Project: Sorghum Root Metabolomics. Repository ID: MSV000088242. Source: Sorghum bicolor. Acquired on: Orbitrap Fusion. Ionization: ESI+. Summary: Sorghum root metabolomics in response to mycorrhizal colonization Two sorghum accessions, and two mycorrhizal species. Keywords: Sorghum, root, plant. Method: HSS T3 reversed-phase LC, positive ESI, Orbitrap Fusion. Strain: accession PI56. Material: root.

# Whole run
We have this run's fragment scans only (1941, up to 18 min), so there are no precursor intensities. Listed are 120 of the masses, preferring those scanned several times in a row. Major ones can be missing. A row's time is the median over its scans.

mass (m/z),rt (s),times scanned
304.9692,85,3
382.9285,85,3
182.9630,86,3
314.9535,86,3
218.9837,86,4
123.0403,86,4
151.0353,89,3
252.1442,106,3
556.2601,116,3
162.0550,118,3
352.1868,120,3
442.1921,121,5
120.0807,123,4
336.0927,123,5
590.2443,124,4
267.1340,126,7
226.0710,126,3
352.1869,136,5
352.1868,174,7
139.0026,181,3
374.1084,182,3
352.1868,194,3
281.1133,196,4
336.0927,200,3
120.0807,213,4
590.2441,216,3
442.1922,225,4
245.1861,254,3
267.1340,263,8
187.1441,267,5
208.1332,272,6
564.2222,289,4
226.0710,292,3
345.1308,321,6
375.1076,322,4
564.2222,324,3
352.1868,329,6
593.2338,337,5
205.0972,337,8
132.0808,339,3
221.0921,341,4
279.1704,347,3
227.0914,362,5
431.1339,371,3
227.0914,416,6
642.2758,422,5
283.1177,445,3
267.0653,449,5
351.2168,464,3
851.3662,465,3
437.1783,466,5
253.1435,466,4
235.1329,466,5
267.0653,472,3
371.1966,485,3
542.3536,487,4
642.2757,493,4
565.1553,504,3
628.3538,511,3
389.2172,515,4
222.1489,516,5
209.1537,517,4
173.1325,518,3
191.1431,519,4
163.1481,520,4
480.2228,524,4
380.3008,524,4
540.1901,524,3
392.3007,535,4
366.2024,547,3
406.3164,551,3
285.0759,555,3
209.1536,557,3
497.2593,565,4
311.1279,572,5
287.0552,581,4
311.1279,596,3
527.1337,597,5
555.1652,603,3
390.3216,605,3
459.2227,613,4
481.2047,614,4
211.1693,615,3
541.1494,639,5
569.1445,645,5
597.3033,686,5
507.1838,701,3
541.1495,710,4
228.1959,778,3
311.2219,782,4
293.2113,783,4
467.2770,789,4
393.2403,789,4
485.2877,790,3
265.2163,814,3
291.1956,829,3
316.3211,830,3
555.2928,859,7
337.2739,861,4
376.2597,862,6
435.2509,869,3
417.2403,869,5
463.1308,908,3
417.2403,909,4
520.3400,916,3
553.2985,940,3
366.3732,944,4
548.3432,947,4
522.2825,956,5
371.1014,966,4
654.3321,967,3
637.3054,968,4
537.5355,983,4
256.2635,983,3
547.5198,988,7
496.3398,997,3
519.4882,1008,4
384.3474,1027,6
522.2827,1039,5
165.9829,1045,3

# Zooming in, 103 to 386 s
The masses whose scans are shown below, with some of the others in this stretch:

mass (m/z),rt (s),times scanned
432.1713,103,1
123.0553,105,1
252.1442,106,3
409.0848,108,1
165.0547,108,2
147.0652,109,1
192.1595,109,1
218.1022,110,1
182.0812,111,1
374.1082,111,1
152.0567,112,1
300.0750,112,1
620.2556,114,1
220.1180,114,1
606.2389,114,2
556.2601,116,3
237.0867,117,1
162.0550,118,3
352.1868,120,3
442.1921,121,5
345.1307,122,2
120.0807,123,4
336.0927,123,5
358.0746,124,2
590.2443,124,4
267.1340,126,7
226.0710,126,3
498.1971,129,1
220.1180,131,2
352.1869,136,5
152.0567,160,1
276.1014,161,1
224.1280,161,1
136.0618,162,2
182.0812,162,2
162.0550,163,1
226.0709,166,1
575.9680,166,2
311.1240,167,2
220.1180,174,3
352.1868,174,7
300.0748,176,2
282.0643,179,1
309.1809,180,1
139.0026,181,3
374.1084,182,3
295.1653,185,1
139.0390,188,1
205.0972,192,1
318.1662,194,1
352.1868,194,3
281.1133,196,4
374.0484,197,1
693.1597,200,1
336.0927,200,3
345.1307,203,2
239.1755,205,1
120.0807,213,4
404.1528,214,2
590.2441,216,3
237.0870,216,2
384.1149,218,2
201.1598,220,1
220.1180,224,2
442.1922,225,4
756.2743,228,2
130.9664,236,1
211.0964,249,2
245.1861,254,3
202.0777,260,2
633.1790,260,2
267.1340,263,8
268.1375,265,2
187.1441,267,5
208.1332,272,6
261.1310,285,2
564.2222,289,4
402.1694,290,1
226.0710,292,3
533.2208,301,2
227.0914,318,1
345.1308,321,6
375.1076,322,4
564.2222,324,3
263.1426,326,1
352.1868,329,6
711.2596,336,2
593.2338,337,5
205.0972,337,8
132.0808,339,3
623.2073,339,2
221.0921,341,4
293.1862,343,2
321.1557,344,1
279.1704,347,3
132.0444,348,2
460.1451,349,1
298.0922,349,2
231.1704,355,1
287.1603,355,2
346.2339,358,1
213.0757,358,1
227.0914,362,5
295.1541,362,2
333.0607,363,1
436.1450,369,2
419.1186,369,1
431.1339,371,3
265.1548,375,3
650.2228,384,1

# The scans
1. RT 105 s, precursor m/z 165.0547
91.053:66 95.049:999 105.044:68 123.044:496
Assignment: The ion is C9H9O3+. May be an in-source fragment.
Peak assignments: m/z 91.053 C7H7+ (loss of C2H2O3); m/z 95.049 C6H7O+ (loss of C3H2O2); m/z 123.044 C7H7O2+ (loss of C2H2O)

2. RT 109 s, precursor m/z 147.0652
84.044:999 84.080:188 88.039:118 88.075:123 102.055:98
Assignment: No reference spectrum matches. No formula scored well. Small ions: 102.055 C4H8NO2+, 88.039 C3H6NO2+, 84.080 C5H10N+, 84.044 C4H6NO+.

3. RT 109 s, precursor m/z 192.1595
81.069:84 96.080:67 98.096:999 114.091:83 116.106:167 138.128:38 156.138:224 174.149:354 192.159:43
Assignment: Level 2: Triisopropanolamine | C9H21NO3 | [M+H]+ | CC(O)CN(CC(C)O)CC(C)O.
Peak assignments: m/z 81.069 C6H9+; m/z 96.080 C6H10N+; m/z 98.096 C6H12N+; m/z 114.091 C6H12NO+; m/z 116.106 C6H14NO+ (loss of C3H8O2); m/z 138.128 C9H16N+ (loss of 3 H2O); m/z 156.138 C9H18NO+ (loss of 2 H2O); m/z 174.149 C9H20NO2+ (loss of H2O); m/z 192.159 C9H22NO3+ precursor

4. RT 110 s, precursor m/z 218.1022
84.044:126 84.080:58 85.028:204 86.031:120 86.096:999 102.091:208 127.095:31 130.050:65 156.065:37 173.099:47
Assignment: Best ion formula, uncertain: C9H16NO5+.
Peak assignments: m/z 84.044 C4H6NO+ (loss of C5H10O4); m/z 84.080 C5H10N+ (loss of C4H6O5); m/z 85.028 C4H5O2+ (loss of C5H11NO3); m/z 86.096 C5H12N+ (loss of C4H4O5); m/z 102.091 C5H12NO+ (loss of C4H4O4); m/z 130.050 C5H8NO3+ (loss of C4H8O2)

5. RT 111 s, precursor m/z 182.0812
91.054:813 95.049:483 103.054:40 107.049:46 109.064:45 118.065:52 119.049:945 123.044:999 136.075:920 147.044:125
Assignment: Level 2: Tyrosine | C9H11NO3 | [M+H]+ | NC(Cc1ccc(O)cc1)C(=O)O.
Peak assignments: m/z 91.054 C7H7+ benzyl/tropylium; m/z 95.049 C6H7O+ (loss of C3H5NO2); m/z 103.054 C8H7+ (loss of CH5NO3); m/z 118.065 C8H8N+ (loss of CH2O2 + H2O); m/z 119.049 C8H7O+ (loss of CH5NO2); m/z 123.044 C7H7O2+ (loss of C2H5NO); m/z 136.075 C8H10NO+ tyrosine immonium; m/z 147.044 C9H7O2+ (loss of H2O + NH3)

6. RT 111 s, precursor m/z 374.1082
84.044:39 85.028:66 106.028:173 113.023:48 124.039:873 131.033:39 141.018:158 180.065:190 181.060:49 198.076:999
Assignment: The ion is C15H20NO10+. Likely class: Organooxygen compounds.
Peak assignments: m/z 85.028 C4H5O2+; m/z 106.028 C6H4NO+; m/z 113.023 C5H5O3+; m/z 124.039 C6H6NO2+; m/z 141.018 C6H5O4+; m/z 180.065 C9H10NO3+ (loss of C6H10O7); m/z 198.076 C9H12NO4+ (loss of C6H8O6)

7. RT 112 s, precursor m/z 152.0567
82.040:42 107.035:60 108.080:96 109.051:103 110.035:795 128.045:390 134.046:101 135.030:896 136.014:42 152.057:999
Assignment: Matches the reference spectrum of guanine. Formula C5H5N5O, ion [M+H]+, structure Nc1nc(=O)c2[nH]cnc2[nH]1.
Peak assignments: m/z 109.051 C4H5N4+ (loss of HNCO); m/z 110.035 C4H4N3O+ (loss of CH2N2); m/z 134.046 C5H4N5+ (loss of H2O); m/z 135.030 C5H3N4O+ (loss of NH3); m/z 152.057 C5H6N5O+ precursor

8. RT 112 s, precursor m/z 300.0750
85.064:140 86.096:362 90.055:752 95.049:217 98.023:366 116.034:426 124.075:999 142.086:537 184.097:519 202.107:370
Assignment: Likely formula C9H17NO8S ([M+H]+, ion C9H18NO8S+). Likely class: Carboxylic acids and derivatives.
Candidates for C9H17NO8S [M+H]+, with the chance of each: CC(C)(COS(=O)(=O)O)C(O)C(=O)NCCC(=O)O (in silico): 0.14; CC(C)(CO)C(OS(=O)(=O)O)C(=O)NCCC(=O)O (in silico): 0.04; CC(C)(CO)C(O)C(=O)NCCC(=O)OS(=O)(=O)O: 0.03; none of these: 0.79
Peak assignments: m/z 85.064 C5H9O+; m/z 86.096 C5H12N+; m/z 90.055 C3H8NO2+; m/z 95.049 C6H7O+; m/z 98.023 C4H4NO2+; m/z 116.034 C4H6NO3+ (loss of C5H12O5S); m/z 124.075 C7H10NO+; m/z 142.086 C7H12NO2+ (loss of C2H6O6S); m/z 202.107 C9H16NO4+ (loss of H2O4S)

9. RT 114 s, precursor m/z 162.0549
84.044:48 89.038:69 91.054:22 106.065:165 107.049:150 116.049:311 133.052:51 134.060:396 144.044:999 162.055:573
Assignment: Likely formula C9H7NO2 ([M+H]+, ion C9H8NO2+). Likely class: Quinolines and derivatives.
Candidates for C9H7NO2 [M+H]+, with the chance of each: Quinoline-4,8-diol, Oc1ccnc2c(O)cccc12: 0.06; quinoline-2,6-diol, Oc1ccc2nc(O)ccc2c1: 0.05; 1,5-isoquinolinediol, O=c1[nH]ccc2c(O)cccc12: 0.04; 4,6-Dihydroxyquinoline, O=c1cc[nH]c2ccc(O)cc12: 0.04; none of these: 0.81
Peak assignments: m/z 89.038 C7H5+ (loss of C2H3NO2); m/z 106.065 C7H8N+ (loss of C2O2); m/z 107.049 C7H7O+ (loss of C2HNO); m/z 116.049 C8H6N+ (loss of CH2O2); m/z 134.060 C8H8NO+ (loss of CO); m/z 144.044 C9H6NO+ (loss of H2O); m/z 162.055 C9H8NO2+ precursor

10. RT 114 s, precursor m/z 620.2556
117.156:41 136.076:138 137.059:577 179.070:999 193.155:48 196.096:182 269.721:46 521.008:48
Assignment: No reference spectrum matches. Formula candidates: C27H42NO15+ 0.85. If right, neutral C27H38O15, [M+NH4]+. Assuming C27H42NO15+: fragment formulas: 196.096 C10H14NO3+, 179.070 C10H11O3+, 137.059 C8H9O2+.

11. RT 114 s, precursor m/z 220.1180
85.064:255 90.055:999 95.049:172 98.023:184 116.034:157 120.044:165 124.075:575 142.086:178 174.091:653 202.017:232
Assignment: [M+H]+ of C9H17NO5; probably pantothenic acid, CC(C)(CO)C(O)C(=O)NCCC(=O)O or a near isomer.
Candidates for C9H17NO5 [M+H]+, with the chance of each: pantothenic acid, CC(C)(CO)C(O)C(=O)NCCC(=O)O: 0.44; 3-[(3,5-dihydroxy-3-methylpentanoyl)amino]propanoic acid, CC(O)(CCO)CC(=O)NCCC(=O)O: 0.06; 3-[(2,4-dihydroxy-4-methylpentanoyl)amino]propanoic acid, CC(C)(O)CC(O)C(=O)NCCC(=O)O: 0.06; none of these: 0.44
Peak assignments: m/z 85.064 C5H9O+ (loss of C4H9NO4); m/z 90.055 C3H8NO2+ (loss of C6H10O3); m/z 95.049 C6H7O+; m/z 98.023 C4H4NO2+; m/z 116.034 C4H6NO3+ (loss of C5H12O2); m/z 120.044 C7H6NO+; m/z 124.075 C7H10NO+; m/z 142.086 C7H12NO2+ (loss of C2H6O3)

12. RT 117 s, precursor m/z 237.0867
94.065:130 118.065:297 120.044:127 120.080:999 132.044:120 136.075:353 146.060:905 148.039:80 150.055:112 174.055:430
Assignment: [M+H]+ of C11H12N2O4: Formylkynurenine, NC(CC(=O)c1ccccc1NC=O)C(=O)O, or an isomer much like it.
Candidates for C11H12N2O4 [M+H]+, with the chance of each: Formylkynurenine, NC(CC(=O)c1ccccc1NC=O)C(=O)O: 0.47; none of these: 0.53
Peak assignments: m/z 94.065 C6H8N+ (loss of C5H5NO4); m/z 118.065 C8H8N+ (loss of C3H5NO4); m/z 120.044 C7H6NO+ (loss of C4H7NO3); m/z 120.080 C8H10N+ (loss of C3H3NO4); m/z 132.044 C8H6NO+ (loss of C3H7NO3); m/z 136.075 C8H10NO+ (loss of C3H3NO3); m/z 146.060 C9H8NO+ (loss of C2H5NO3); m/z 148.039 C8H6NO2+ (loss of C3H7NO2); m/z 150.055 C8H8NO2+ (loss of C3H5NO2); m/z 174.055 C10H8NO2+ (loss of CH5NO2)

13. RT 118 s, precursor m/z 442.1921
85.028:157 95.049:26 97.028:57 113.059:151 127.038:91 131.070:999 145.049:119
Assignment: Likely formula C17H28O12 ([M+NH4]+, ion C17H32NO12+).
Peak assignments: m/z 85.028 C4H5O2+; m/z 97.028 C5H5O2+; m/z 113.059 C6H9O2+; m/z 127.038 C6H7O3+; m/z 131.070 C6H11O3+; m/z 145.049 C6H9O4+

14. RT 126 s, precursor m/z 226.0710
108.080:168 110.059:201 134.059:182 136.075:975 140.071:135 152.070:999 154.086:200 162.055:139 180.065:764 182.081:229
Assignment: The ion is C10H12NO5+.
Peak assignments: m/z 108.080 C7H10N+ (loss of C3H2O5); m/z 110.059 C6H8NO+ (loss of C4H4O4); m/z 134.059 C8H8NO+ (loss of C2H4O4); m/z 136.075 C8H10NO+ (loss of C2H2O4); m/z 140.071 C7H10NO2+ (loss of C3H2O3); m/z 152.070 C8H10NO2+ (loss of C2H2O3); m/z 154.086 C8H12NO2+ (loss of C2O3); m/z 162.055 C9H8NO2+ (loss of CH2O2 + H2O); m/z 180.065 C9H10NO3+ (loss of CH2O2); m/z 182.081 C9H12NO3+ (loss of CO2)

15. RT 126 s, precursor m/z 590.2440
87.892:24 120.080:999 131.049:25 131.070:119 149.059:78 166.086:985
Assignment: The ion is C26H40NO14+.
Peak assignments: m/z 120.080 C8H10N+; m/z 131.070 C6H11O3+; m/z 149.059 C9H9O2+; m/z 166.086 C9H12NO2+

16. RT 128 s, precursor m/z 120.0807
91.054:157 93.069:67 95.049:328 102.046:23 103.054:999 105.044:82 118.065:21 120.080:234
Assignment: The ion is C8H10N+.
Peak assignments: m/z 91.054 C7H7+ (loss of CH3N); m/z 93.069 C7H9+ (loss of HCN); m/z 103.054 C8H7+ (loss of NH3); m/z 120.080 C8H10N+ precursor

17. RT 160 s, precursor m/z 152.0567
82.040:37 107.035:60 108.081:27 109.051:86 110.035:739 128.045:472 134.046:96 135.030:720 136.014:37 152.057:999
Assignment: [M+H]+ of guanine (C5H5N5O); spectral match. [nH]1cnc2[nH]c(N)nc(=O)c12.
Peak assignments: m/z 109.051 C4H5N4+ (loss of HNCO); m/z 110.035 C4H4N3O+ (loss of CH2N2); m/z 134.046 C5H4N5+ (loss of H2O); m/z 135.030 C5H3N4O+ (loss of NH3); m/z 152.057 C5H6N5O+ precursor

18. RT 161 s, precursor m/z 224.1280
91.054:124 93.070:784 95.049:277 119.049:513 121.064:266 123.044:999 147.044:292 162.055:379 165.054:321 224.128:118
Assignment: Tentatively tyrosine betaine, C[N+](C)(C)C(Cc1ccc(O)cc1)C(=O)O (C12H18NO3, [M]+).
Candidates for C12H18NO3 [M]+, with the chance of each: tyrosine betaine, C[N+](C)(C)C(Cc1ccc(O)cc1)C(=O)O: 0.68; none of these: 0.32
Peak assignments: m/z 91.054 C7H7+ (loss of C5H11NO3); m/z 93.070 C7H9+ (loss of C5H9NO3); m/z 95.049 C6H7O+ (loss of C6H11NO2); m/z 119.049 C8H7O+ (loss of C4H11NO2); m/z 121.064 C8H9O+ (loss of C4H9NO2); m/z 123.044 C7H7O2+ (loss of C5H11NO); m/z 147.044 C9H7O2+; m/z 162.055 C9H8NO2+; m/z 165.054 C9H9O3+ (loss of C3H9N); m/z 224.128 C12H18NO3+ precursor

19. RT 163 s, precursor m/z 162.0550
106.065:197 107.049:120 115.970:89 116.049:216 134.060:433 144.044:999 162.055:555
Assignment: The ion is C9H8NO2+. Likely class: Quinolines and derivatives.
Peak assignments: m/z 106.065 C7H8N+ (loss of C2O2); m/z 107.049 C7H7O+ (loss of C2HNO); m/z 116.049 C8H6N+ (loss of CH2O2); m/z 134.060 C8H8NO+ (loss of CO); m/z 144.044 C9H6NO+ (loss of H2O); m/z 162.055 C9H8NO2+ precursor

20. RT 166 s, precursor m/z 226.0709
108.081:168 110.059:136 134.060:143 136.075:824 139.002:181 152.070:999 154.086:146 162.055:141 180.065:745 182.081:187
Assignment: Likely formula C10H11NO5 ([M+H]+, ion C10H12NO5+).
Peak assignments: m/z 108.081 C7H10N+ (loss of C3H2O5); m/z 110.059 C6H8NO+ (loss of C4H4O4); m/z 134.060 C8H8NO+ (loss of C2H4O4); m/z 136.075 C8H10NO+ (loss of C2H2O4); m/z 152.070 C8H10NO2+ (loss of C2H2O3); m/z 154.086 C8H12NO2+ (loss of C2O3); m/z 162.055 C9H8NO2+ (loss of CH2O2 + H2O); m/z 180.065 C9H10NO3+ (loss of CH2O2); m/z 182.081 C9H12NO3+ (loss of CO2)

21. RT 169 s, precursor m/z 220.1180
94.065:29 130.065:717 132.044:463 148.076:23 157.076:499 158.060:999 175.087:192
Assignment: The ion is C9H18NO5+. A better scan would help confirm this. Much of the strong signal is not assigned to this ion.

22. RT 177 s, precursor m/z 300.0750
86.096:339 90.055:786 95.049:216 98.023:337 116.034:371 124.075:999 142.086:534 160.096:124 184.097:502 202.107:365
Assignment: Likely formula C9H17NO8S ([M+H]+, ion C9H18NO8S+).
Candidates for C9H17NO8S [M+H]+, with the chance of each: CC(C)(COS(=O)(=O)O)C(O)C(=O)NCCC(=O)O (in silico): 0.14; CC(C)(CO)C(OS(=O)(=O)O)C(=O)NCCC(=O)O (in silico): 0.04; CC(C)(CO)C(O)C(=O)NCCC(=O)OS(=O)(=O)O: 0.03; none of these: 0.79
Peak assignments: m/z 86.096 C5H12N+; m/z 90.055 C3H8NO2+; m/z 95.049 C6H7O+; m/z 98.023 C4H4NO2+; m/z 116.034 C4H6NO3+ (loss of C5H12O5S); m/z 124.075 C7H10NO+; m/z 142.086 C7H12NO2+ (loss of C2H6O6S); m/z 160.096 C7H14NO3+ (loss of C2H4O5S); m/z 202.107 C9H16NO4+ (loss of H2O4S)

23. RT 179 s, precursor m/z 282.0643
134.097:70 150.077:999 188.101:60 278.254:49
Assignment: The ion is C9H16NO7S+. This ion alone may not settle the call.

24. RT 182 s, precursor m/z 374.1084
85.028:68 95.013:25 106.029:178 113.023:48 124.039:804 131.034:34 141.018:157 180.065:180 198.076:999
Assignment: The ion is C15H20NO10+.
Peak assignments: m/z 85.028 C4H5O2+; m/z 106.029 C6H4NO+; m/z 113.023 C5H5O3+; m/z 124.039 C6H6NO2+; m/z 141.018 C6H5O4+; m/z 180.065 C9H10NO3+ (loss of C6H10O7); m/z 198.076 C9H12NO4+ (loss of C6H8O6)

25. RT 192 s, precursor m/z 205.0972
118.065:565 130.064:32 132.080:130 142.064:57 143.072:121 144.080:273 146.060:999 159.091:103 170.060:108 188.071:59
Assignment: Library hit: Tryptophan; C11H12N2O2; [M+H]+; NC(Cc1c[nH]c2ccccc12)C(=O)O.
Peak assignments: m/z 118.065 C8H8N+ (loss of C3H5NO2); m/z 130.064 C9H8N+ indolylmethyl (quinolinium); m/z 132.080 C9H10N+ (loss of C2H3NO2); m/z 142.064 C10H8N+ (loss of CH5NO2); m/z 143.072 C10H9N+•; m/z 144.080 C10H10N+ (loss of CH3NO2); m/z 146.060 C9H8NO+ (loss of C2H5NO); m/z 159.091 C10H11N2+ tryptophan immonium; m/z 170.060 C11H8NO+ (loss of H2O + NH3); m/z 188.071 C11H10NO2+ (loss of NH3)

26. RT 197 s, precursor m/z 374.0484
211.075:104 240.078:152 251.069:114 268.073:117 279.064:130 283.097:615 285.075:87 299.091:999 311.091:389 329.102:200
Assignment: The ion is C12H17KNO10+. This ion alone may not settle the call. Much of the strong signal is not assigned to this ion.

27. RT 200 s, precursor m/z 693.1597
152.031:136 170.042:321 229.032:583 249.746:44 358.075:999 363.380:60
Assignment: Likely formula C12H17NO10 ([2M+Na]+, ion C24H34N2NaO20+). This ion alone may not settle the call.
Peak assignments: m/z 152.031 C5H7NNaO3+; m/z 170.042 C5H9NNaO4+; m/z 229.032 C7H10NaO7+

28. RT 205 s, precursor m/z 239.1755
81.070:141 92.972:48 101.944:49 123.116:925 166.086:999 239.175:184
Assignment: Likely formula C13H22N2O2 ([M+H]+, ion C13H23N2O2+).
Candidates for C13H22N2O2 [M+H]+, with the chance of each: 1-(2,2,6,6-tetramethylpiperidin-4-yl)pyrrolidine-2,5-dione, CC1(C)CC(N2C(=O)CCC2=O)CC(C)(C)N1: 0.49; 1-(2,2,6,6-tetramethylpiperidin-4-yl)pyrrolidine-2,4-dione, CC1(C)CC(N2CC(=O)CC2=O)CC(C)(C)N1: 0.12; 3-(2,2,6,6-tetramethylpiperidin-4-yl)pyrrolidine-2,5-dione, CC1(C)CC(C2CC(=O)NC2=O)CC(C)(C)N1: 0.04; none of these: 0.35
Peak assignments: m/z 81.070 C6H9+ (loss of C7H14N2O2); m/z 123.116 C9H15+ (loss of C4H8N2O2); m/z 166.086 C9H12NO2+ (loss of C4H11N); m/z 239.175 C13H23N2O2+ precursor

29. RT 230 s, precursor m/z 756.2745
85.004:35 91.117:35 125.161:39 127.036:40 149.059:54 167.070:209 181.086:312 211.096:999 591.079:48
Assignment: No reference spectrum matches. Formula candidates: C25H51NNaO23+ 0.17. Small ions: 167.070 C9H11O3+.

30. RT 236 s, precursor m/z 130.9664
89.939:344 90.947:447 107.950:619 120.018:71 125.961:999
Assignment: Reads as inorganic or metal-containing ion.

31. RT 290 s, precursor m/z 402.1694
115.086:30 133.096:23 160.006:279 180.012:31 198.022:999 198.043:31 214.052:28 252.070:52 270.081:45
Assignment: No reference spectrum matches. Formula candidates: C17H28N3O6S+ 0.53. If right, neutral C17H27N3O6S, [M+H]+. Assuming C17H28N3O6S+: peaks explained: 198.022 C8H8NO3S+, 160.006 C5H6NO3S+.

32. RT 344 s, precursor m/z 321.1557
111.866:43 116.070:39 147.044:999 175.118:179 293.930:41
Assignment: Likely formula C15H20N4O4 ([M+H]+, ion C15H21N4O4+).
Candidates for C15H20N4O4 [M+H]+, with the chance of each: N=C(N)NCCCC(NC(=O)C=Cc1ccc(O)cc1)C(=O)O (in silico): 0.14; none of these: 0.86
Peak assignments: m/z 147.044 C9H7O2+ (loss of C6H14N4O2); m/z 175.118 C6H15N4O2+ (loss of C9H6O2)

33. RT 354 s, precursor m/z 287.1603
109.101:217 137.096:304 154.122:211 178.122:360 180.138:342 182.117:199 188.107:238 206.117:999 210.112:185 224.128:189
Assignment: Likely formula C13H22N2O5 ([M+H]+, ion C13H23N2O5+). Likely class: Carboxylic acids and derivatives.
Peak assignments: m/z 109.101 C8H13+ (loss of C5H10N2O5); m/z 137.096 C9H13O+ (loss of C4H10N2O4); m/z 154.122 C9H16NO+ (loss of C4H7NO4); m/z 178.122 C11H16NO+ (loss of C2H7NO4); m/z 180.138 C11H18NO+ (loss of C2H5NO4); m/z 182.117 C10H16NO2+ (loss of C3H7NO3); m/z 188.107 C12H14NO+; m/z 206.117 C12H16NO2+; m/z 210.112 C11H16NO3+ (loss of C2H7NO2); m/z 224.128 C12H18NO3+ (loss of CH5NO2)

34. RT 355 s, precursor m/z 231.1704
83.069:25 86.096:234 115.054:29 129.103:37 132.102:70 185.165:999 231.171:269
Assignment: Likely formula C11H22N2O3 ([M+H]+, ion C11H23N2O3+).
Peak assignments: m/z 86.096 C5H12N+ (loss of C6H11NO3); m/z 132.102 C6H14NO2+ (loss of C5H9NO); m/z 185.165 C10H21N2O+ (loss of CH2O2); m/z 231.171 C11H23N2O3+ precursor

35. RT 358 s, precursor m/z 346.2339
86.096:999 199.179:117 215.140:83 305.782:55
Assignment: Likely formula C16H31N3O5 ([M+H]+, ion C16H32N3O5+).
Peak assignments: m/z 86.096 C5H12N+; m/z 199.179 C11H23N2O+ (loss of C5H9NO4)

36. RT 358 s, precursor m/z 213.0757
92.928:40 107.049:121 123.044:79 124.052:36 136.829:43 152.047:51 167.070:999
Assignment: Likely formula C10H12O5 ([M+H]+, ion C10H13O5+).
Candidates for C10H12O5 [M+H]+, with the chance of each: COc1cc(CC(=O)O)cc(OC)c1O: 0.49; none of these: 0.51
Peak assignments: m/z 107.049 C7H7O+ (loss of C3H6O4); m/z 123.044 C7H7O2+ (loss of C3H6O3); m/z 167.070 C9H11O3+ (loss of CH2O2)

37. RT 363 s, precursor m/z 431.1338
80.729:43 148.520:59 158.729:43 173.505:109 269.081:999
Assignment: Likely formula C22H22O9 ([M+H]+, ion C22H23O9+). A better scan would help confirm this.
Candidates for C22H22O9 [M+H]+, with the chance of each: Ononin, COc1ccc(-c2coc3cc(OC4OC(CO)C(O)C(O)C4O)ccc3c2=O)cc1: 0.32; COc1ccc(-c2cc(=O)oc3cc(OC4OC(CO)C(O)C(O)C4O)ccc23)cc1: 0.03; none of these: 0.65
Peak assignments: m/z 269.081 C16H13O4+ (loss of C6H10O5)

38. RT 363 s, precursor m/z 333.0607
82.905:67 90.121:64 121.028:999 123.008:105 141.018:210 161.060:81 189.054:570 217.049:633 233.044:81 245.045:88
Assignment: Best ion formula, uncertain: C16H13O8+.
Peak assignments: m/z 121.028 C7H5O2+; m/z 141.018 C6H5O4+ (loss of C10H8O4); m/z 161.060 C10H9O2+ (loss of C6H4O6); m/z 189.054 C11H9O3+ (loss of C5H4O5); m/z 217.049 C12H9O4+ (loss of C4H4O4); m/z 233.044 C12H9O5+ (loss of C4H4O3)

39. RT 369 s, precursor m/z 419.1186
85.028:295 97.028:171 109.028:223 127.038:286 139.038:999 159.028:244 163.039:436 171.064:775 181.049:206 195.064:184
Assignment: Likely formula C17H22O12 ([M+H]+, ion C17H23O12+). Likely class: Organooxygen compounds.
Candidates for C17H22O12 [M+H]+, with the chance of each: COc1cc(OC2OC(COC(=O)CC(=O)O)C(O)C(O)C2O)cc(OC)c1O (in silico): 0.15; none of these: 0.85
Peak assignments: m/z 85.028 C4H5O2+; m/z 97.028 C5H5O2+; m/z 109.028 C6H5O2+; m/z 127.038 C6H7O3+; m/z 139.038 C7H7O3+; m/z 159.028 C6H7O5+; m/z 163.039 C9H7O3+; m/z 171.064 C8H11O4+; m/z 181.049 C9H9O4+; m/z 195.064 C10H11O4+

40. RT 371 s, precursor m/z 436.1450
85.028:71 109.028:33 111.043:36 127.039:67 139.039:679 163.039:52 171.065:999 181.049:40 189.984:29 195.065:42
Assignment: Elutes with scan 39, and the two masses fit one molecule, C17H22O12, as [M+H]+ there and [M+NH4]+ here. So this ion is probably C17H26NO12+.
Candidates for C17H22O12 [M+NH4]+, with the chance of each: COc1cc(OC2OC(COC(=O)CC(=O)O)C(O)C(O)C2O)cc(OC)c1O (in silico): 0.15; COc1cc(O)cc(OC)c1OC1OC(COC(=O)CC(=O)O)C(O)C(O)C1O (in silico): 0.06; none of these: 0.79
Peak assignments: m/z 85.028 C4H5O2+; m/z 127.039 C6H7O3+; m/z 139.039 C7H7O3+; m/z 163.039 C9H7O3+; m/z 171.065 C8H11O4+; m/z 181.049 C9H9O4+; m/z 195.065 C10H11O4+

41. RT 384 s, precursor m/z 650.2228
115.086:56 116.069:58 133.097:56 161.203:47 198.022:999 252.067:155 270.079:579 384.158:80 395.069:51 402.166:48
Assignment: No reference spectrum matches. No formula scored well. Small ions: 133.097 C5H13N2O2+, 115.086 C5H11N2O+.

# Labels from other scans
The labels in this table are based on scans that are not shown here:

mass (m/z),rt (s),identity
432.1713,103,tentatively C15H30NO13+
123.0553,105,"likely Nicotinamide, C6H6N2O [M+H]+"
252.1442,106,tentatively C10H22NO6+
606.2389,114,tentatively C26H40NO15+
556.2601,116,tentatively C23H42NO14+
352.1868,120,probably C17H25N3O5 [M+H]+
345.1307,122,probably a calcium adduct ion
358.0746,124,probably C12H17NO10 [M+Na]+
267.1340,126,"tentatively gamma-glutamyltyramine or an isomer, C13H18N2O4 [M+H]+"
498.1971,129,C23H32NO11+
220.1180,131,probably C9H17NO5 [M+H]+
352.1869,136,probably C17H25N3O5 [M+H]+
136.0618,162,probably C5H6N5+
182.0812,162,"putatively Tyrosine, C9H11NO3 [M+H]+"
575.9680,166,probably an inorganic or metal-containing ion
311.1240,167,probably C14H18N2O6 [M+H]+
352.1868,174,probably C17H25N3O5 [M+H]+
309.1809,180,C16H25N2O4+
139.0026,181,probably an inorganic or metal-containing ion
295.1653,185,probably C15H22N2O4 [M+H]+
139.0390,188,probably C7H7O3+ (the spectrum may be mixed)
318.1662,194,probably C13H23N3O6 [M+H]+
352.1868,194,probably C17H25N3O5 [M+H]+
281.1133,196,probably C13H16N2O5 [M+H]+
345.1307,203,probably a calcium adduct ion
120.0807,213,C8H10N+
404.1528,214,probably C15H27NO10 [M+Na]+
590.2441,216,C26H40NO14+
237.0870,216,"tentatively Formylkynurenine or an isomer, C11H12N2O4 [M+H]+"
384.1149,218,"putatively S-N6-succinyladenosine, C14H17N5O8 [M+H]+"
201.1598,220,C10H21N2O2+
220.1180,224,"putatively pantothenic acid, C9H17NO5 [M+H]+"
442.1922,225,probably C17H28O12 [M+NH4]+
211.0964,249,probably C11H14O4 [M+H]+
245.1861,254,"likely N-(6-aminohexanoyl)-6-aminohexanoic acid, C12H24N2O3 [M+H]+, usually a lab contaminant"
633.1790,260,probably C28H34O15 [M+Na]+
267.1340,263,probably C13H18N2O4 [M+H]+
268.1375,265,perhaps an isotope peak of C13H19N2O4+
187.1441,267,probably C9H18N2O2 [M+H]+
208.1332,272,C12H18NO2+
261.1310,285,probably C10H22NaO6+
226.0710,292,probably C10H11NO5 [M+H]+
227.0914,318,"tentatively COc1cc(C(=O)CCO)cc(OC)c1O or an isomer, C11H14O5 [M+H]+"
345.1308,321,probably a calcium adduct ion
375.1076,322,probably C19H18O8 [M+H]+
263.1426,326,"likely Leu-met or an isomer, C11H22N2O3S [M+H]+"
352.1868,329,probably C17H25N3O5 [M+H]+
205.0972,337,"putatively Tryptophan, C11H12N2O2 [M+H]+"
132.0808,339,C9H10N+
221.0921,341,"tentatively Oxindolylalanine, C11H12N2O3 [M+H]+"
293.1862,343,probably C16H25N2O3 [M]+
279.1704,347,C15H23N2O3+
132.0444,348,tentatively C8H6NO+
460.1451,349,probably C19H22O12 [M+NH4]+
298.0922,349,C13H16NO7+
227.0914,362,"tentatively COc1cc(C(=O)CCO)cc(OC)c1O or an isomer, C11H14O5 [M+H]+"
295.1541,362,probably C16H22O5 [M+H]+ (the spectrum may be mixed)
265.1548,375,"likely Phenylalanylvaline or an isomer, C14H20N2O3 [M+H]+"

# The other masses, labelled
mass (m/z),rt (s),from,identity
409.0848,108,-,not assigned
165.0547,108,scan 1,C9H9O3+
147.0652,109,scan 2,not assigned
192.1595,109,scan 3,"putatively Triisopropanolamine, C9H21NO3 [M+H]+, usually a lab contaminant"
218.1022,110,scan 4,tentatively C9H16NO5+
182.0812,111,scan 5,"putatively Tyrosine, C9H11NO3 [M+H]+"
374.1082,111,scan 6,C15H20NO10+
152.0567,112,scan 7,"putatively guanine, C5H5N5O [M+H]+"
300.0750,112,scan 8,probably C9H17NO8S [M+H]+
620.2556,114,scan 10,not assigned
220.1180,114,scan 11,"likely pantothenic acid or an isomer, C9H17NO5 [M+H]+"
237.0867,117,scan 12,"Formylkynurenine or an isomer, C11H12N2O4 [M+H]+"
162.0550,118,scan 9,probably C9H7NO2 [M+H]+
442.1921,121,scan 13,probably C17H28O12 [M+NH4]+
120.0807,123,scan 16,C8H10N+
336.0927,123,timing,probably [M+H]+ of the molecule that gives 358.0746 (C12H17NO10)
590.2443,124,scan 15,C26H40NO14+
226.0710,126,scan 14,C10H12NO5+
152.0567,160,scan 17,"putatively guanine, C5H5N5O [M+H]+"
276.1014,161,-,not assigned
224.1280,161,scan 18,"tentatively tyrosine betaine, C12H18NO3 [M]+"
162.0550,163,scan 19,C9H8NO2+
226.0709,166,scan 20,probably C10H11NO5 [M+H]+
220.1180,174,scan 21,probably C9H18NO5+ (the spectrum may be mixed)
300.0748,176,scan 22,probably C9H17NO8S [M+H]+
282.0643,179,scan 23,probably C9H16NO7S+
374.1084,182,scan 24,C15H20NO10+
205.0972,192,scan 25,"putatively Tryptophan, C11H12N2O2 [M+H]+"
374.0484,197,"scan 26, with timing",probably [M+K]+ of the molecule that gives 693.1597 (C12H17NO10)
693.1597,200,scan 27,probably C12H17NO10 [2M+Na]+
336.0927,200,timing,probably [M+H]+ of the molecule that gives 693.1597 (C12H17NO10)
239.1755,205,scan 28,probably C13H22N2O2 [M+H]+
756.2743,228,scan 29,not assigned
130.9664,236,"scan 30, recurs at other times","probably an inorganic or metal-containing ion (perhaps background, or a peak's tail)"
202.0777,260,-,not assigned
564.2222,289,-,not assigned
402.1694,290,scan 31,not assigned
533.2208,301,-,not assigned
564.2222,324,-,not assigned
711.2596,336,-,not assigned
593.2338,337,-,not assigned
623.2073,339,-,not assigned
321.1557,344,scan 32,probably C15H20N4O4 [M+H]+
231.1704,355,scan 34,probably C11H22N2O3 [M+H]+
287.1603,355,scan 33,probably C13H22N2O5 [M+H]+
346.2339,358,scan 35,probably C16H31N3O5 [M+H]+
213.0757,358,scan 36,probably C10H12O5 [M+H]+
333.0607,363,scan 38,tentatively C16H13O8+
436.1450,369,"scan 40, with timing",probably [M+NH4]+ of the molecule that gives 419.1186 (C17H22O12)
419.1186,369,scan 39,probably C17H22O12 [M+H]+
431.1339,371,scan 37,probably C22H22O9 [M+H]+
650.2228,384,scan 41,not assigned

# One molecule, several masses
- At 124 s, 2 masses probably come from one molecule, C12H17NO10: 358.0746 [M+Na]+ and 336.0927 [M+H]+.
- At 200 s, 3 masses probably come from one molecule, C12H17NO10: 693.1597 [2M+Na]+, 336.0927 [M+H]+ and 374.0484 [M+K]+.
- At 369 s, 2 masses probably come from one molecule, C17H22O12: 419.1186 [M+H]+ and 436.1450 [M+NH4]+.